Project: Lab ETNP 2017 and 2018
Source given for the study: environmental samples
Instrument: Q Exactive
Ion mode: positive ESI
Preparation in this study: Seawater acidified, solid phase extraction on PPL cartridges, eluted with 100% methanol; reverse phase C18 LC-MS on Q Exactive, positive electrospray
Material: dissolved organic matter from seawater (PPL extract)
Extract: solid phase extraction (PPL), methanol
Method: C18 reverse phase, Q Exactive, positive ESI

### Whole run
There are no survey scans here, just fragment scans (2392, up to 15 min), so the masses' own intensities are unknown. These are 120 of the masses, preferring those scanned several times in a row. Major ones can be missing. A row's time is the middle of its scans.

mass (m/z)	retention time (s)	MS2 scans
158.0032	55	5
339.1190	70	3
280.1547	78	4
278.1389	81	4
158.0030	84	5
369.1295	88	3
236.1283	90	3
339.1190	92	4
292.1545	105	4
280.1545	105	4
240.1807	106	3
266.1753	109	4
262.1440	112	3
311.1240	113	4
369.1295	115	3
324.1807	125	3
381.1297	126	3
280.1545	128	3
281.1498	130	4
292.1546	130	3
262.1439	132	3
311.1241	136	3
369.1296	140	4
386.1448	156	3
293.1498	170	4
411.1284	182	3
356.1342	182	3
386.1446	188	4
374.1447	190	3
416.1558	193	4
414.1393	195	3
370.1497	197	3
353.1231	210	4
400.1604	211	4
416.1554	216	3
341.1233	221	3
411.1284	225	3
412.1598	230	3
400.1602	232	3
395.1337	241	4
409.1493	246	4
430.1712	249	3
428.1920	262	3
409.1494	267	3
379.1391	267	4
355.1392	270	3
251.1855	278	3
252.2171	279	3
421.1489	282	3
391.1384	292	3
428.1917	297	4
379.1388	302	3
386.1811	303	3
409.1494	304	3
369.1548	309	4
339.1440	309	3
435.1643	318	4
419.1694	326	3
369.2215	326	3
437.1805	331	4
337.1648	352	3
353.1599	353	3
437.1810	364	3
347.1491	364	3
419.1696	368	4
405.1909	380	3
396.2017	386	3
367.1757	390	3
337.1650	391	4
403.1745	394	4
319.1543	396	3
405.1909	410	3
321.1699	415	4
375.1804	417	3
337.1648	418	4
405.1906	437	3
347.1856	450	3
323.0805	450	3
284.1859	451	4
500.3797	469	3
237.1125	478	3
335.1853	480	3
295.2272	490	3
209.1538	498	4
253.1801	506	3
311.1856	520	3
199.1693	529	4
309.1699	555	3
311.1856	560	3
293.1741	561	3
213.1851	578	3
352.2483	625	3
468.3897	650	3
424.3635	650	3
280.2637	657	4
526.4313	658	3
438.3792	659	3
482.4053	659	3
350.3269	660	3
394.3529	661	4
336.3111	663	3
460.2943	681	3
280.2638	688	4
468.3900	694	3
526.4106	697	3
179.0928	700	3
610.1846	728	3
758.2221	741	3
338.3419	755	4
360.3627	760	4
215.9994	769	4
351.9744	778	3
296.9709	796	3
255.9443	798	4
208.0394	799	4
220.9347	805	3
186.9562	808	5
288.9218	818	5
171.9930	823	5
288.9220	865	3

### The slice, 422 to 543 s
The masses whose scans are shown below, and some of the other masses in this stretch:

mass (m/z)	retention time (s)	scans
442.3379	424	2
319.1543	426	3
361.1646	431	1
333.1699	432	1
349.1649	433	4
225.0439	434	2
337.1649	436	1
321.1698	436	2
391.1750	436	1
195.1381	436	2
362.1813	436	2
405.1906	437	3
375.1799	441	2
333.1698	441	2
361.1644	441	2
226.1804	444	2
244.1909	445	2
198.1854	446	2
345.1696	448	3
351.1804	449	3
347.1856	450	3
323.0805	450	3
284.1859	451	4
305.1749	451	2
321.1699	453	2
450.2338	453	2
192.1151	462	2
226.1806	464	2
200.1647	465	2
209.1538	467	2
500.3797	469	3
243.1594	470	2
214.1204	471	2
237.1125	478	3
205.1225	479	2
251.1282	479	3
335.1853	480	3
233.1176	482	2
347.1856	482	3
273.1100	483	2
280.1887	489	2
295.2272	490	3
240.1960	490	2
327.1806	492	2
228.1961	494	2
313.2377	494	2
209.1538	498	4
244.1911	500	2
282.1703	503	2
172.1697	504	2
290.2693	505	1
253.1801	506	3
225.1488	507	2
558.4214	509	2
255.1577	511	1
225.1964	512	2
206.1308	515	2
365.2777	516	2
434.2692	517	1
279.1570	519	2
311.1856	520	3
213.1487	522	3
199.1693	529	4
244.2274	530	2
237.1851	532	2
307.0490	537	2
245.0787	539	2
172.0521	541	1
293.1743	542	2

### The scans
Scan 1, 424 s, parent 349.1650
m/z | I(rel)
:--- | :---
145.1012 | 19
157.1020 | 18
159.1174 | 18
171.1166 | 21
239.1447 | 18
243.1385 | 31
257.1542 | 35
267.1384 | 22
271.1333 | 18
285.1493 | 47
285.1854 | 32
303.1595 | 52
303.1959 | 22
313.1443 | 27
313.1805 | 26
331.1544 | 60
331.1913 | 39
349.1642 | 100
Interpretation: C19H25O6+; most likely C19H24O6 as [M+H]+. No structure assigned. Confidence 0.87.
Peak formulas, by exact mass:
  145.1012 C11H13+
  157.1020 C12H13+ (C7H12O6 lost)
  159.1174 C12H15+ (C7H10O6 lost)
  171.1166 C13H15+ (C6H10O6 lost)
  243.1385 C16H19O2+ (C3H6O4 lost)
  257.1542 C17H21O2+ (C2H4O4 lost)
  267.1384 C18H19O2+
  271.1333 C17H19O3+ (C2H6O3 lost)
  285.1493 C18H21O3+ (CH2O2 + H2O lost)
  303.1595 C18H23O4+ (CH2O2 lost)
  313.1443 C19H21O4+ (2 H2O lost)
  331.1544 C19H23O5+ (H2O lost)
  349.1642 C19H25O6+ precursor

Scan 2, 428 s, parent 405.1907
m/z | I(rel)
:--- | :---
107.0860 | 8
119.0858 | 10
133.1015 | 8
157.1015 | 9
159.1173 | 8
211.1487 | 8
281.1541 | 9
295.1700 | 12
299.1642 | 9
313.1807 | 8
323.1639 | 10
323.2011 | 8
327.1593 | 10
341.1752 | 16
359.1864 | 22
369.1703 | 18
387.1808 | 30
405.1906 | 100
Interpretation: C22H29O7+; most likely C22H28O7 as [M+H]+. No structure assigned. Confidence 0.86.
Peak formulas, by exact mass:
  107.0860 C8H11+
  119.0858 C9H11+
  133.1015 C10H13+
  157.1015 C12H13+
  159.1173 C12H15+
  211.1487 C16H19+ (C6H10O7 lost)
  281.1541 C19H21O2+ (C3H8O5 lost)
  295.1700 C20H23O2+ (C2H6O5 lost)
  299.1642 C19H23O3+ (C3H6O4 lost)
  313.1807 C20H25O3+ (C2H4O4 lost)
  323.1639 C21H23O3+
  327.1593 C20H23O4+ (C2H6O3 lost)
  341.1752 C21H25O4+ (CH2O2 + H2O lost)
  359.1864 C21H27O5+ (CH2O2 lost)
  369.1703 C22H25O5+ (2 H2O lost)
  387.1808 C22H27O6+ (H2O lost)
  405.1906 C22H29O7+ precursor

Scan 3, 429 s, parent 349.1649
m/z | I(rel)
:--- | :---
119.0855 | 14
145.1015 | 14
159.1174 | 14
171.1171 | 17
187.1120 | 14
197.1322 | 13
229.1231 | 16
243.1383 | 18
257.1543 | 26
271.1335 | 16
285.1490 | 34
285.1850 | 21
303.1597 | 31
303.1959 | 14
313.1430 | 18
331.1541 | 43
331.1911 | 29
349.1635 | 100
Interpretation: C19H25O6+; most likely C19H24O6 as [M+H]+. No structure assigned. Confidence 0.87.
Peak formulas, by exact mass:
  119.0855 C9H11+
  145.1015 C11H13+
  159.1174 C12H15+ (C7H10O6 lost)
  171.1171 C13H15+ (C6H10O6 lost)
  187.1120 C13H15O+ (C6H10O5 lost)
  197.1322 C15H17+ (C4H8O6 lost)
  229.1231 C15H17O2+ (C4H8O4 lost)
  243.1383 C16H19O2+ (C3H6O4 lost)
  257.1543 C17H21O2+ (C2H4O4 lost)
  271.1335 C17H19O3+ (C2H6O3 lost)
  285.1490 C18H21O3+ (CH2O2 + H2O lost)
  303.1597 C18H23O4+ (CH2O2 lost)
  313.1430 C19H21O4+ (2 H2O lost)
  331.1541 C19H23O5+ (H2O lost)
  349.1635 C19H25O6+ precursor

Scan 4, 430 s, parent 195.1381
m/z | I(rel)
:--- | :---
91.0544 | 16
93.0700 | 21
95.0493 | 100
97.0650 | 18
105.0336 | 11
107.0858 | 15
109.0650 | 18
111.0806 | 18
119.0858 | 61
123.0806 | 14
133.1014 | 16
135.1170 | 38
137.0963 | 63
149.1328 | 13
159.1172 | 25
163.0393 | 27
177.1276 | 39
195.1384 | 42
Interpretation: Ion formula C12H19O2+; adduct and structure open. Confidence 1.00.
Peak formulas, by exact mass:
  91.0544 C7H7+ (C5H12O2 lost)
  93.0700 C7H9+ (C5H10O2 lost)
  95.0493 C6H7O+ (C6H12O lost)
  97.0650 C6H9O+ (C6H10O lost)
  105.0336 C7H5O+
  107.0858 C8H11+ (C4H8O2 lost)
  109.0650 C7H9O+ (C5H10O lost)
  111.0806 C7H11O+ (C5H8O lost)
  119.0858 C9H11+ (C3H8O2 lost)
  123.0806 C8H11O+ (C4H8O lost)
  133.1014 C10H13+ (C2H6O2 lost)
  135.1170 C10H15+ (C2H4O2 lost)
  137.0963 C9H13O+ (C3H6O lost)
  149.1328 C11H17+ (CH2O2 lost)
  159.1172 C12H15+ (2 H2O lost)
  177.1276 C12H17O+ (H2O lost)
  195.1384 C12H19O2+ precursor

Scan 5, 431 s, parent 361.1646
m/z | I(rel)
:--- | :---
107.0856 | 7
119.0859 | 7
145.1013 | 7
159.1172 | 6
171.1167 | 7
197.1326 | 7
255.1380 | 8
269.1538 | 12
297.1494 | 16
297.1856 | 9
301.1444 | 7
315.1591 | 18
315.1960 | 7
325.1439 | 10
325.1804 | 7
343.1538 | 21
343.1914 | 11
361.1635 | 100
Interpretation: C20H25O6+; most likely C20H24O6 as [M+H]+. No structure assigned. Confidence 0.87.
Peak formulas, by exact mass:
  107.0856 C8H11+
  119.0859 C9H11+
  145.1013 C11H13+
  159.1172 C12H15+
  171.1167 C13H15+ (C7H10O6 lost)
  197.1326 C15H17+ (C5H8O6 lost)
  255.1380 C17H19O2+ (C3H6O4 lost)
  269.1538 C18H21O2+ (C2H4O4 lost)
  297.1494 C19H21O3+ (CH2O2 + H2O lost)
  301.1444 C18H21O4+ (C2H4O2 lost)
  315.1591 C19H23O4+ (CH2O2 lost)
  325.1439 C20H21O4+ (2 H2O lost)
  343.1538 C20H23O5+ (H2O lost)
  361.1635 C20H25O6+ precursor

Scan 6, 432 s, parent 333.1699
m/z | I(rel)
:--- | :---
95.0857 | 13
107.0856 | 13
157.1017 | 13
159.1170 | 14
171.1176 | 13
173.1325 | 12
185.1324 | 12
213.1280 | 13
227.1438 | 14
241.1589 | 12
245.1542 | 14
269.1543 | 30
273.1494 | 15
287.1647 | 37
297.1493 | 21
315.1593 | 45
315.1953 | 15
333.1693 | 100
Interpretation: Ion formula C19H25O5+; adduct and structure open. Confidence 1.00.
Peak formulas, by exact mass:
  95.0857 C7H11+
  107.0856 C8H11+
  157.1017 C12H13+ (C7H12O5 lost)
  159.1170 C12H15+ (C7H10O5 lost)
  171.1176 C13H15+ (C6H10O5 lost)
  173.1325 C13H17+ (C6H8O5 lost)
  185.1324 C14H17+ (C5H8O5 lost)
  213.1280 C15H17O+ (C4H8O4 lost)
  227.1438 C16H19O+ (C3H6O4 lost)
  241.1589 C17H21O+ (C2H4O4 lost)
  245.1542 C16H21O2+ (C3H4O3 lost)
  269.1543 C18H21O2+ (CH2O2 + H2O lost)
  273.1494 C17H21O3+ (C2H4O2 lost)
  287.1647 C18H23O3+ (CH2O2 lost)
  297.1493 C19H21O3+ (2 H2O lost)
  315.1593 C19H23O4+ (H2O lost)
  333.1693 C19H25O5+ precursor

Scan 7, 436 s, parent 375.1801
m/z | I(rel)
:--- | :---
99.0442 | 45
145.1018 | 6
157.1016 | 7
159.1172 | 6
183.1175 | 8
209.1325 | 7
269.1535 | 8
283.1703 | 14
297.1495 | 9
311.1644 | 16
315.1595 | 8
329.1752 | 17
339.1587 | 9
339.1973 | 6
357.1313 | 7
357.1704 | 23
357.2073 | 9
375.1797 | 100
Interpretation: Ion formula C21H27O6+; adduct and structure open. Confidence 0.99.
Peak formulas, by exact mass:
  99.0442 C5H7O2+
  145.1018 C11H13+
  157.1016 C12H13+
  159.1172 C12H15+
  183.1175 C14H15+ (C7H12O6 lost)
  209.1325 C16H17+ (C5H10O6 lost)
  269.1535 C18H21O2+ (C3H6O4 lost)
  283.1703 C19H23O2+ (C2H4O4 lost)
  297.1495 C19H21O3+ (C2H6O3 lost)
  311.1644 C20H23O3+ (CH2O2 + H2O lost)
  315.1595 C19H23O4+ (C2H4O2 lost)
  329.1752 C20H25O4+ (CH2O2 lost)
  339.1587 C21H23O4+ (2 H2O lost)
  357.1704 C21H25O5+ (H2O lost)
  375.1797 C21H27O6+ precursor

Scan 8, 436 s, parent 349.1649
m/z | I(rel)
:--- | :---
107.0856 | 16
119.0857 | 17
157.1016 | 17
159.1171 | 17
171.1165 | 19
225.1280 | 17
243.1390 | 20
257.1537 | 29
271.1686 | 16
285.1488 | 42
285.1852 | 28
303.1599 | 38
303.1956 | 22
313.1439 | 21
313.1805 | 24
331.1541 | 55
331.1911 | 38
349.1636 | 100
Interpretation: C19H25O6+; most likely C19H24O6 as [M+H]+. No structure assigned. Confidence 0.87.
Peak formulas, by exact mass:
  107.0856 C8H11+
  119.0857 C9H11+
  157.1016 C12H13+ (C7H12O6 lost)
  159.1171 C12H15+ (C7H10O6 lost)
  171.1165 C13H15+ (C6H10O6 lost)
  225.1280 C16H17O+ (C3H8O5 lost)
  243.1390 C16H19O2+ (C3H6O4 lost)
  257.1537 C17H21O2+ (C2H4O4 lost)
  271.1686 C18H23O2+ (CH2O4 lost)
  285.1488 C18H21O3+ (CH2O2 + H2O lost)
  303.1599 C18H23O4+ (CH2O2 lost)
  313.1439 C19H21O4+ (2 H2O lost)
  331.1541 C19H23O5+ (H2O lost)
  349.1636 C19H25O6+ precursor

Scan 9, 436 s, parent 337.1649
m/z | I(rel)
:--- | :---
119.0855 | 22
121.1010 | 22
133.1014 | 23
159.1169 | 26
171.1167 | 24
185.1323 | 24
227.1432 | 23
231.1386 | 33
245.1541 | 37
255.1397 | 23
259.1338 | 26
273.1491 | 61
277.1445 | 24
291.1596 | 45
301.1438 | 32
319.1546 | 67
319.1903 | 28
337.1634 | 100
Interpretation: C18H25O6+; most likely C18H24O6 as [M+H]+. No structure assigned. Confidence 0.97.
Peak formulas, by exact mass:
  119.0855 C9H11+
  121.1010 C9H13+
  133.1014 C10H13+
  159.1169 C12H15+ (C6H10O6 lost)
  171.1167 C13H15+ (C5H10O6 lost)
  185.1323 C14H17+ (C4H8O6 lost)
  227.1432 C16H19O+ (C2H6O5 lost)
  231.1386 C15H19O2+ (C3H6O4 lost)
  245.1541 C16H21O2+ (C2H4O4 lost)
  259.1338 C16H19O3+ (C2H6O3 lost)
  273.1491 C17H21O3+ (CH2O2 + H2O lost)
  277.1445 C16H21O4+ (C2H4O2 lost)
  291.1596 C17H23O4+ (CH2O2 lost)
  301.1438 C18H21O4+ (2 H2O lost)
  319.1546 C18H23O5+ (H2O lost)
  337.1634 C18H25O6+ precursor

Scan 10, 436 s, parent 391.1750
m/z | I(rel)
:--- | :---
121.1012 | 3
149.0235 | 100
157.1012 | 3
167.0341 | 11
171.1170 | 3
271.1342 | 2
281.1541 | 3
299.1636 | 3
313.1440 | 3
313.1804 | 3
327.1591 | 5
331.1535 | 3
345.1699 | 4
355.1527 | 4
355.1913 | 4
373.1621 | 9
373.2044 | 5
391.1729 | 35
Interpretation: C21H27O7+; most likely C21H26O7 as [M+H]+. No structure assigned. Confidence 0.82.
Peak formulas, by exact mass:
  149.0235 C8H5O3+
  167.0341 C8H7O4+
  327.1591 C20H23O4+ (CH2O2 + H2O lost)
  345.1699 C20H25O5+ (CH2O2 lost)
  391.1729 C21H27O7+ precursor

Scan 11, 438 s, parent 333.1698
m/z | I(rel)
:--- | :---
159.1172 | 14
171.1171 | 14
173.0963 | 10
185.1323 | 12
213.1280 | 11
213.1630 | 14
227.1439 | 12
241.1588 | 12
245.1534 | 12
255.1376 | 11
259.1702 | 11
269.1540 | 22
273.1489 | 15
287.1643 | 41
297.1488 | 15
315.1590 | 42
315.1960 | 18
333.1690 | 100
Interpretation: Ion formula C19H25O5+; adduct and structure open. Confidence 1.00.
Peak formulas, by exact mass:
  159.1172 C12H15+ (C7H10O5 lost)
  171.1171 C13H15+ (C6H10O5 lost)
  173.0963 C12H13O+ (C7H12O4 lost)
  185.1323 C14H17+ (C5H8O5 lost)
  213.1280 C15H17O+ (C4H8O4 lost)
  227.1439 C16H19O+ (C3H6O4 lost)
  241.1588 C17H21O+ (C2H4O4 lost)
  245.1534 C16H21O2+ (C3H4O3 lost)
  255.1376 C17H19O2+ (C2H6O3 lost)
  259.1702 C17H23O2+ (C2H2O3 lost)
  269.1540 C18H21O2+ (CH2O2 + H2O lost)
  273.1489 C17H21O3+ (C2H4O2 lost)
  287.1643 C18H23O3+ (CH2O2 lost)
  297.1488 C19H21O3+ (2 H2O lost)
  315.1590 C19H23O4+ (H2O lost)
  333.1690 C19H25O5+ precursor

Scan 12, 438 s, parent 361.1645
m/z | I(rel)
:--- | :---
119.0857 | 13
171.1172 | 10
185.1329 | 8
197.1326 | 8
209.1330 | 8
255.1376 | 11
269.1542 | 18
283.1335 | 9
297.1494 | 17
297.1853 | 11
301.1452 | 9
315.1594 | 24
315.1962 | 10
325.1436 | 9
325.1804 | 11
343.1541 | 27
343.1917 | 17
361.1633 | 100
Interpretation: Ion formula C20H25O6+; adduct and structure open. Confidence 1.00.
Peak formulas, by exact mass:
  119.0857 C9H11+
  171.1172 C13H15+ (C7H10O6 lost)
  185.1329 C14H17+ (C6H8O6 lost)
  197.1326 C15H17+ (C5H8O6 lost)
  209.1330 C16H17+ (C4H8O6 lost)
  255.1376 C17H19O2+ (C3H6O4 lost)
  269.1542 C18H21O2+ (C2H4O4 lost)
  283.1335 C18H19O3+ (C2H6O3 lost)
  297.1494 C19H21O3+ (CH2O2 + H2O lost)
  315.1594 C19H23O4+ (CH2O2 lost)
  325.1436 C20H21O4+ (2 H2O lost)
  343.1541 C20H23O5+ (H2O lost)
  361.1633 C20H25O6+ precursor

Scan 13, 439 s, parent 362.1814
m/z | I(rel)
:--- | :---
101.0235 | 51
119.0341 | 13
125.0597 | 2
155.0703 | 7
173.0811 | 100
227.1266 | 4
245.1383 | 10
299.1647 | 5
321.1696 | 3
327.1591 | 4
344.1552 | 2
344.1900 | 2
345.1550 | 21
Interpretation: Ion formula C16H28NO8+; adduct and structure open. Confidence 1.00.
Peak formulas, by exact mass:
  101.0235 C4H5O3+
  119.0341 C4H7O4+
  155.0703 C8H11O3+
  173.0811 C8H13O4+ (C8H15NO4 lost)
  245.1383 C12H21O5+ (C4H7NO3 lost)
  345.1550 C16H25O8+ (NH3 lost)

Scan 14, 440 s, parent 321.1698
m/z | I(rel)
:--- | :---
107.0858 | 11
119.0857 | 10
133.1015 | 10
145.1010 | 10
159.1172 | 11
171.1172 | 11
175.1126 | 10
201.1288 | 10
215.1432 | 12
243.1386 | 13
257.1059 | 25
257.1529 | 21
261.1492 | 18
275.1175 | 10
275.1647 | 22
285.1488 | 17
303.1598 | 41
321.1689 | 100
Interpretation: C18H25O5+; most likely C18H24O5 as [M+H]+. No structure assigned. Confidence 0.90.
Peak formulas, by exact mass:
  107.0858 C8H11+
  119.0857 C9H11+
  133.1015 C10H13+ (C8H12O5 lost)
  145.1010 C11H13+ (C7H12O5 lost)
  159.1172 C12H15+ (C6H10O5 lost)
  171.1172 C13H15+ (C5H10O5 lost)
  175.1126 C12H15O+ (C6H10O4 lost)
  215.1432 C15H19O+ (C3H6O4 lost)
  243.1386 C16H19O2+ (C2H6O3 lost)
  257.1529 C17H21O2+ (CH2O2 + H2O lost)
  261.1492 C16H21O3+ (C2H4O2 lost)
  275.1647 C17H23O3+ (CH2O2 lost)
  285.1488 C18H21O3+ (2 H2O lost)
  303.1598 C18H23O4+ (H2O lost)
  321.1689 C18H25O5+ precursor

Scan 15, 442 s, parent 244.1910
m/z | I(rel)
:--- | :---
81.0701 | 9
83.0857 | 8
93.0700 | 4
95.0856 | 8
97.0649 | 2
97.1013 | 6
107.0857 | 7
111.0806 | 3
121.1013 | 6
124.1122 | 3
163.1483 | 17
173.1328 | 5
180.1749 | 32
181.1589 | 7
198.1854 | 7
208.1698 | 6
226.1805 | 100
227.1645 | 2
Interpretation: C13H26NO3+; most likely C13H25NO3 as [M+H]+. No structure assigned. Confidence 0.99.
Candidates for C13H25NO3 [M+H]+, with the chance of each:
  13-amino-13-oxotridecanoic acid, NC(=O)CCCCCCCCCCCC(=O)O (in silico) (21%)
  not listed (79%)
Peak formulas, by exact mass:
  81.0701 C6H9+ (C7H17NO3 lost)
  83.0857 C6H11+ (C7H15NO3 lost)
  95.0856 C7H11+ (C6H15NO3 lost)
  97.1013 C7H13+ (C6H13NO3 lost)
  107.0857 C8H11+
  121.1013 C9H13+
  163.1483 C12H19+
  173.1328 C13H17+
  180.1749 C12H22N+ (CH2O2 + H2O lost)
  181.1589 C12H21O+ (CH5NO2 lost)
  198.1854 C12H24NO+ (CH2O2 lost)
  208.1698 C13H22NO+ (2 H2O lost)
  226.1805 C13H24NO2+ (H2O lost)

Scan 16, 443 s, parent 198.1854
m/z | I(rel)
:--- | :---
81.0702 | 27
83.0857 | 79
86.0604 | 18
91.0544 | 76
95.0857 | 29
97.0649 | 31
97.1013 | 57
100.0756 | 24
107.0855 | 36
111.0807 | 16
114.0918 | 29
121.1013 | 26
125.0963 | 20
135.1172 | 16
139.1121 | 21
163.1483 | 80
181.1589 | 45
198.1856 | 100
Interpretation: Level 3: related to the [M+H-H2O]+ ion of 3-hydroxylauric acid, CCCCCCCCCC(O)CC(=O)O, with +HN -O (-0.9840 Da). (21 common, 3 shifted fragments) That gives C12H24NO+. Most simply O replaced by NH (such as acid to amide), position undetermined. The link is tentative.
Peak formulas, by exact mass:
  81.0702 C6H9+ (C6H15NO lost)
  83.0857 C6H11+ (C6H13NO lost)
  86.0604 C4H8NO+ (C8H16 lost)
  95.0857 C7H11+ (C5H13NO lost)
  97.0649 C6H9O+ (C6H15N lost)
  97.1013 C7H13+ (C5H11NO lost)
  100.0756 C5H10NO+ (C7H14 lost)
  107.0855 C8H11+
  111.0807 C7H11O+ (C5H13N lost)
  114.0918 C6H12NO+ (C6H12 lost)
  121.1013 C9H13+
  125.0963 C8H13O+ (C4H11N lost)
  135.1172 C10H15+
  139.1121 C9H15O+ (C3H9N lost)
  163.1483 C12H19+ (H2O + NH3 lost)
  181.1589 C12H21O+ (NH3 lost)
  198.1856 C12H24NO+ precursor

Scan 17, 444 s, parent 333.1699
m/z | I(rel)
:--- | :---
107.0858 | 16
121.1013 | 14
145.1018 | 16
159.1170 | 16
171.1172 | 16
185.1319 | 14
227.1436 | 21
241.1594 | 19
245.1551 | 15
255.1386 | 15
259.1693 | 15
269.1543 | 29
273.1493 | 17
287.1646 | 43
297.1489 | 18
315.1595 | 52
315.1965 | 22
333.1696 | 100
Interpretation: Ion formula C19H25O5+; adduct and structure open. Confidence 1.00.
Peak formulas, by exact mass:
  107.0858 C8H11+
  121.1013 C9H13+
  145.1018 C11H13+ (C8H12O5 lost)
  159.1170 C12H15+ (C7H10O5 lost)
  171.1172 C13H15+ (C6H10O5 lost)
  185.1319 C14H17+ (C5H8O5 lost)
  227.1436 C16H19O+ (C3H6O4 lost)
  241.1594 C17H21O+ (C2H4O4 lost)
  255.1386 C17H19O2+ (C2H6O3 lost)
  259.1693 C17H23O2+ (C2H2O3 lost)
  269.1543 C18H21O2+ (CH2O2 + H2O lost)
  273.1493 C17H21O3+ (C2H4O2 lost)
  287.1646 C18H23O3+ (CH2O2 lost)
  297.1489 C19H21O3+ (2 H2O lost)
  315.1595 C19H23O4+ (H2O lost)
  333.1696 C19H25O5+ precursor

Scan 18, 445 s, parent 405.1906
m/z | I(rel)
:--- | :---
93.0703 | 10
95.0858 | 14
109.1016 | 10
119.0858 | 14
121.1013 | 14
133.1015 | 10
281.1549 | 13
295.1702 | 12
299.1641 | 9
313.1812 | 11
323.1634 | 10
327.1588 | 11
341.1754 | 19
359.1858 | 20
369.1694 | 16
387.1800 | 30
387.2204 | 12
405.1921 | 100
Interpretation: C22H29O7+; most likely C22H28O7 as [M+H]+. No structure assigned. Confidence 0.87.
Peak formulas, by exact mass:
  93.0703 C7H9+
  95.0858 C7H11+
  109.1016 C8H13+
  119.0858 C9H11+
  121.1013 C9H13+
  133.1015 C10H13+
  281.1549 C19H21O2+ (C3H8O5 lost)
  295.1702 C20H23O2+ (C2H6O5 lost)
  299.1641 C19H23O3+ (C3H6O4 lost)
  327.1588 C20H23O4+ (C2H6O3 lost)
  341.1754 C21H25O4+ (CH2O2 + H2O lost)
  359.1858 C21H27O5+ (CH2O2 lost)
  369.1694 C22H25O5+ (2 H2O lost)
  387.1800 C22H27O6+ (H2O lost)
  405.1921 C22H29O7+ precursor

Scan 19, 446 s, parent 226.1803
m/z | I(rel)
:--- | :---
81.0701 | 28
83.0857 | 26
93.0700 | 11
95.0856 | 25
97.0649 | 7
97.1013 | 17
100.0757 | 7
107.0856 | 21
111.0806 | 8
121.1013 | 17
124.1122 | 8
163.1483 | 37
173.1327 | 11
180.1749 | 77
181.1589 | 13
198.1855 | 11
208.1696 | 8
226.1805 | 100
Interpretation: Elutes with scan 15, and the two masses fit one molecule, C13H25NO3, as [M+H]+ there and [M+H-H2O]+ here. The ion is then C13H24NO2+.
Peak formulas, by exact mass:
  81.0701 C6H9+ (C7H15NO2 lost)
  83.0857 C6H11+ (C7H13NO2 lost)
  93.0700 C7H9+ (C6H15NO2 lost)
  95.0856 C7H11+ (C6H13NO2 lost)
  97.0649 C6H9O+ (C7H15NO lost)
  97.1013 C7H13+ (C6H11NO2 lost)
  100.0757 C5H10NO+ (C8H14O lost)
  107.0856 C8H11+ (C5H13NO2 lost)
  111.0806 C7H11O+ (C6H13NO lost)
  121.1013 C9H13+ (C4H11NO2 lost)
  124.1122 C8H14N+ (C5H10O2 lost)
  163.1483 C12H19+ (CH5NO2 lost)
  173.1327 C13H17+ (2 H2O + NH3 lost)
  180.1749 C12H22N+ (CH2O2 lost)
  181.1589 C12H21O+ (CH3NO lost)
  208.1696 C13H22NO+ (H2O lost)
  226.1805 C13H24NO2+ precursor

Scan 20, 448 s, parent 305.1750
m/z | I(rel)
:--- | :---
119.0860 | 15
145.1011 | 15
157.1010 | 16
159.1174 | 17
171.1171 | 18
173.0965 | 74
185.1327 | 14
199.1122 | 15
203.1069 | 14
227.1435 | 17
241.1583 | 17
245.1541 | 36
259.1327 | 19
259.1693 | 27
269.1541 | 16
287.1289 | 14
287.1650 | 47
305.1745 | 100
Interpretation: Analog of parthenolide (C=C1C(=O)OC2C1CCC(C)=CCCC1(C)OC21); mass difference +56.0262, +C3H4O. 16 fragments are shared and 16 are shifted. Likely C18H24O4, observed as [M+H]+. The link is tentative.
Peak formulas, by exact mass:
  119.0860 C9H11+ (C9H14O4 lost)
  145.1011 C11H13+ (C7H12O4 lost)
  157.1010 C12H13+ (C6H12O4 lost)
  159.1174 C12H15+ (C6H10O4 lost)
  171.1171 C13H15+ (C5H10O4 lost)
  173.0965 C12H13O+ (C6H12O3 lost)
  185.1327 C14H17+ (C4H8O4 lost)
  199.1122 C14H15O+ (C4H10O3 lost)
  203.1069 C13H15O2+ (C5H10O2 lost)
  227.1435 C16H19O+ (C2H6O3 lost)
  241.1583 C17H21O+ (CH2O2 + H2O lost)
  245.1541 C16H21O2+ (C2H4O2 lost)
  259.1327 C16H19O3+ (C2H6O lost)
  259.1693 C17H23O2+ (CH2O2 lost)
  269.1541 C18H21O2+ (2 H2O lost)
  287.1650 C18H23O3+ (H2O lost)
  305.1745 C18H25O4+ precursor

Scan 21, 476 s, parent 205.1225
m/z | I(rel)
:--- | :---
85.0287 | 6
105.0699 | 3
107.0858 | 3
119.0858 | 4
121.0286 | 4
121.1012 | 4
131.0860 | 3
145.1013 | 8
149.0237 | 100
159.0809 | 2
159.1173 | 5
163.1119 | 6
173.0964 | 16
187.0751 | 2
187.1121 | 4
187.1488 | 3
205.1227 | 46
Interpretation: Ion formula C13H17O2+; adduct and structure open. May be an in-source fragment. Some main peaks are unassigned, so the spectrum may be mixed.

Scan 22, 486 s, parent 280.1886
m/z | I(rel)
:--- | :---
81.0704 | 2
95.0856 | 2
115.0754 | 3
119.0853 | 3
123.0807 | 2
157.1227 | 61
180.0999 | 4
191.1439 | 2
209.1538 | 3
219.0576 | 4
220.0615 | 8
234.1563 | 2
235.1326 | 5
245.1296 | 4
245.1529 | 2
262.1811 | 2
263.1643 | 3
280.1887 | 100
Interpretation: C14H27NNaO3+; most likely C14H27NO3 as [M+Na]+. No structure assigned. Confidence 0.93. Class: Fatty Acyls. This ion alone may not settle the call.
Peak formulas, by exact mass:
  115.0754 C6H11O2+ (C8H16NNaO lost)
  119.0853 C9H11+
  157.1227 C9H17O2+ (C5H10NNaO lost)
  180.0999 C8H15NNaO2+ (C6H12O lost)
  209.1538 C13H21O2+
  280.1887 C14H27NNaO3+ precursor

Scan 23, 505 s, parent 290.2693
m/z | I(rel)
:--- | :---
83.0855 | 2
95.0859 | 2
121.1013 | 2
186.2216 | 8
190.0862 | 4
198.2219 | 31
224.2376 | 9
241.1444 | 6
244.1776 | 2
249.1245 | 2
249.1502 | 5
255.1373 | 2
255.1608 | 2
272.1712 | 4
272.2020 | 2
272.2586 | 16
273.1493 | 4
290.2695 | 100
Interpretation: C16H36NO3+; most likely C16H35NO3 as [M+H]+. No structure assigned. Confidence 0.95.
Candidates for C16H35NO3 [M+H]+, with the chance of each:
  2-(dodecylamino)-2-(hydroxymethyl)propane-1,3-diol, CCCCCCCCCCCCNC(CO)(CO)CO (36%)
  not listed (64%)
Peak formulas, by exact mass:
  83.0855 C6H11+
  95.0859 C7H11+
  121.1013 C9H13+
  186.2216 C12H28N+ (C4H8O3 lost)
  198.2219 C13H28N+ (C3H8O3 lost)
  224.2376 C15H30N+
  272.2586 C16H34NO2+ (H2O lost)
  290.2695 C16H36NO3+ precursor

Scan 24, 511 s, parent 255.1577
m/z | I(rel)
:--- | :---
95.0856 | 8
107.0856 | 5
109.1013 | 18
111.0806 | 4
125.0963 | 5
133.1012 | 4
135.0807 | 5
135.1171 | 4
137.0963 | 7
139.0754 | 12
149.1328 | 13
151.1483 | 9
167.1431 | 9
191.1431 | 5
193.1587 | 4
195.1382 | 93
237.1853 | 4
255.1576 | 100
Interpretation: Ion formula probably C12H24NaO4+. Confidence 0.80.
Peak formulas, by exact mass:
  95.0856 C7H11+
  107.0856 C8H11+
  109.1013 C8H13+
  111.0806 C7H11O+
  125.0963 C8H13O+
  133.1012 C10H13+
  135.0807 C9H11O+
  135.1171 C10H15+
  137.0963 C9H13O+
  139.0754 C8H11O2+
  149.1328 C11H17+
  151.1483 C11H19+
  167.1431 C11H19O+
  195.1382 C12H19O2+
  255.1576 C12H24NaO4+ precursor

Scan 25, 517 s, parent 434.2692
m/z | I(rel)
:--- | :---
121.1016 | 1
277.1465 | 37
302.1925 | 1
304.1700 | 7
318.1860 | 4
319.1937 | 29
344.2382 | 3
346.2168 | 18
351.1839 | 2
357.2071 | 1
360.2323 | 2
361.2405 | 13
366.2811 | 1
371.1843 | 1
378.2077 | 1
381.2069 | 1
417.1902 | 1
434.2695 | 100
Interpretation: Ion formula probably C28H36NO3+. Confidence 0.88.
Peak formulas, by exact mass:
  277.1465 C19H19NO+•
  304.1700 C21H22NO+ (C7H14O2 lost)
  318.1860 C22H24NO+ (C6H12O2 lost)
  319.1937 C22H25NO+•
  344.2382 C25H30N+ (C3H6O3 lost)
  346.2168 C24H28NO+ (C4H8O2 lost)
  360.2323 C25H30NO+ (C3H6O2 lost)
  361.2405 C25H31NO+•
  434.2695 C28H36NO3+ precursor

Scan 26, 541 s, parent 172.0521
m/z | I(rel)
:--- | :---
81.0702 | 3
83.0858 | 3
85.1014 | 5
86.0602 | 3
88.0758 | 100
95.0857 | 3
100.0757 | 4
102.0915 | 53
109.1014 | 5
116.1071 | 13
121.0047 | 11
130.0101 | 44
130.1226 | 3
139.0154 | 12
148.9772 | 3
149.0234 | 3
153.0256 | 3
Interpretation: No annotation.

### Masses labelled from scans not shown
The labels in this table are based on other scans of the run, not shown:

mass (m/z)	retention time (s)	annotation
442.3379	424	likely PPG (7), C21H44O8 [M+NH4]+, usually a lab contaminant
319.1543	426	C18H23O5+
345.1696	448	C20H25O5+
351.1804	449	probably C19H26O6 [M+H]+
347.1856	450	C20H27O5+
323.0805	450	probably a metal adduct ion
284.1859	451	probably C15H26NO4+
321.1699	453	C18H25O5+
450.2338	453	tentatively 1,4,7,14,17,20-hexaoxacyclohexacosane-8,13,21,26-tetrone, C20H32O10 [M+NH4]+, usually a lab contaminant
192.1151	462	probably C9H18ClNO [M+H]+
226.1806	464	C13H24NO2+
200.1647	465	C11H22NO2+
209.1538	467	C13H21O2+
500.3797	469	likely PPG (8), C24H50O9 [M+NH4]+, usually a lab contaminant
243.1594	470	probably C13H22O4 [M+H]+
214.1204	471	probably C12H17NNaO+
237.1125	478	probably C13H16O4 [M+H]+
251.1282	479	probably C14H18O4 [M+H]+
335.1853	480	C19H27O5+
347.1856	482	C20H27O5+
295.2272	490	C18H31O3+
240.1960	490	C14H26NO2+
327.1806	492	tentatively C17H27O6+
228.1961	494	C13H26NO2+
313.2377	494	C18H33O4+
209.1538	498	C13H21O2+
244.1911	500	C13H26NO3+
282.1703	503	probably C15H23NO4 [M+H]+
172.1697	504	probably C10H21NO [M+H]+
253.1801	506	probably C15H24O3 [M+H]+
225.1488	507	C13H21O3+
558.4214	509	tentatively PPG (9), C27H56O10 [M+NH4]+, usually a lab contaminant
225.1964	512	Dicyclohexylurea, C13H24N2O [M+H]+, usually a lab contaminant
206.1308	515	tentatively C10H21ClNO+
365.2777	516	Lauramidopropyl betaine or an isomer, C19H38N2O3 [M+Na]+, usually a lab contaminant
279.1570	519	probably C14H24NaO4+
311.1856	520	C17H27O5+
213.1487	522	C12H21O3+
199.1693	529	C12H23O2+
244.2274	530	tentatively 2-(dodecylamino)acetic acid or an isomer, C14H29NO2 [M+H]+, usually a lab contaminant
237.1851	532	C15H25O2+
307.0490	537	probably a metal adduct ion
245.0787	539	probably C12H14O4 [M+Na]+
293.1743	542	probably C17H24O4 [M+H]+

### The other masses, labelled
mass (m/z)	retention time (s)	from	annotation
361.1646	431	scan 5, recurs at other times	probably C20H24O6 [M+H]+ (perhaps background, or a peak's tail)
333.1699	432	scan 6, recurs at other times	C19H25O5+ (perhaps background, or a peak's tail)
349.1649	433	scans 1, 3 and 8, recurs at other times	probably C19H24O6 [M+H]+ (perhaps background, or a peak's tail)
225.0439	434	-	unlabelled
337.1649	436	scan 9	probably C18H24O6 [M+H]+
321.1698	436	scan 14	probably C18H24O5 [M+H]+
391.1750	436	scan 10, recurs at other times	probably C21H26O7 [M+H]+ (perhaps background, or a peak's tail)
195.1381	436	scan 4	C12H19O2+
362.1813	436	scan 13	C16H28NO8+
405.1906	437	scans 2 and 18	probably C22H28O7 [M+H]+
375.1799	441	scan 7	C21H27O6+
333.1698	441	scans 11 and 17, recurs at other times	C19H25O5+ (perhaps background, or a peak's tail)
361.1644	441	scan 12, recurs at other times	C20H25O6+ (perhaps background, or a peak's tail)
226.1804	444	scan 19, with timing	probably [M+H-H2O]+ of the molecule that gives 244.1909 (C13H25NO3)
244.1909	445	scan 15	probably C13H25NO3 [M+H]+
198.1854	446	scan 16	C12H24NO+
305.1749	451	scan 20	probably C18H24O4 [M+H]+
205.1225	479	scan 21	probably C13H17O2+ (the spectrum may be mixed)
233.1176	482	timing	probably [M+H-H2O]+ of the molecule that gives 251.1282 (C14H18O4)
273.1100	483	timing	probably [M+Na]+ of the molecule that gives 251.1282 (C14H18O4)
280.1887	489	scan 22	probably C14H27NO3 [M+Na]+
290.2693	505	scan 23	probably C16H35NO3 [M+H]+
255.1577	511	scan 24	tentatively C12H24NaO4+
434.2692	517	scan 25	tentatively C28H36NO3+
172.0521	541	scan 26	unlabelled

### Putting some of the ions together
- At 445 s, 2 masses probably come from one molecule, C13H25NO3: 244.1909 [M+H]+ and 226.1804 [M+H-H2O]+.
- At 479 s, 3 masses probably come from one molecule, C14H18O4: 251.1282 [M+H]+, 273.1100 [M+Na]+ and 233.1176 [M+H-H2O]+.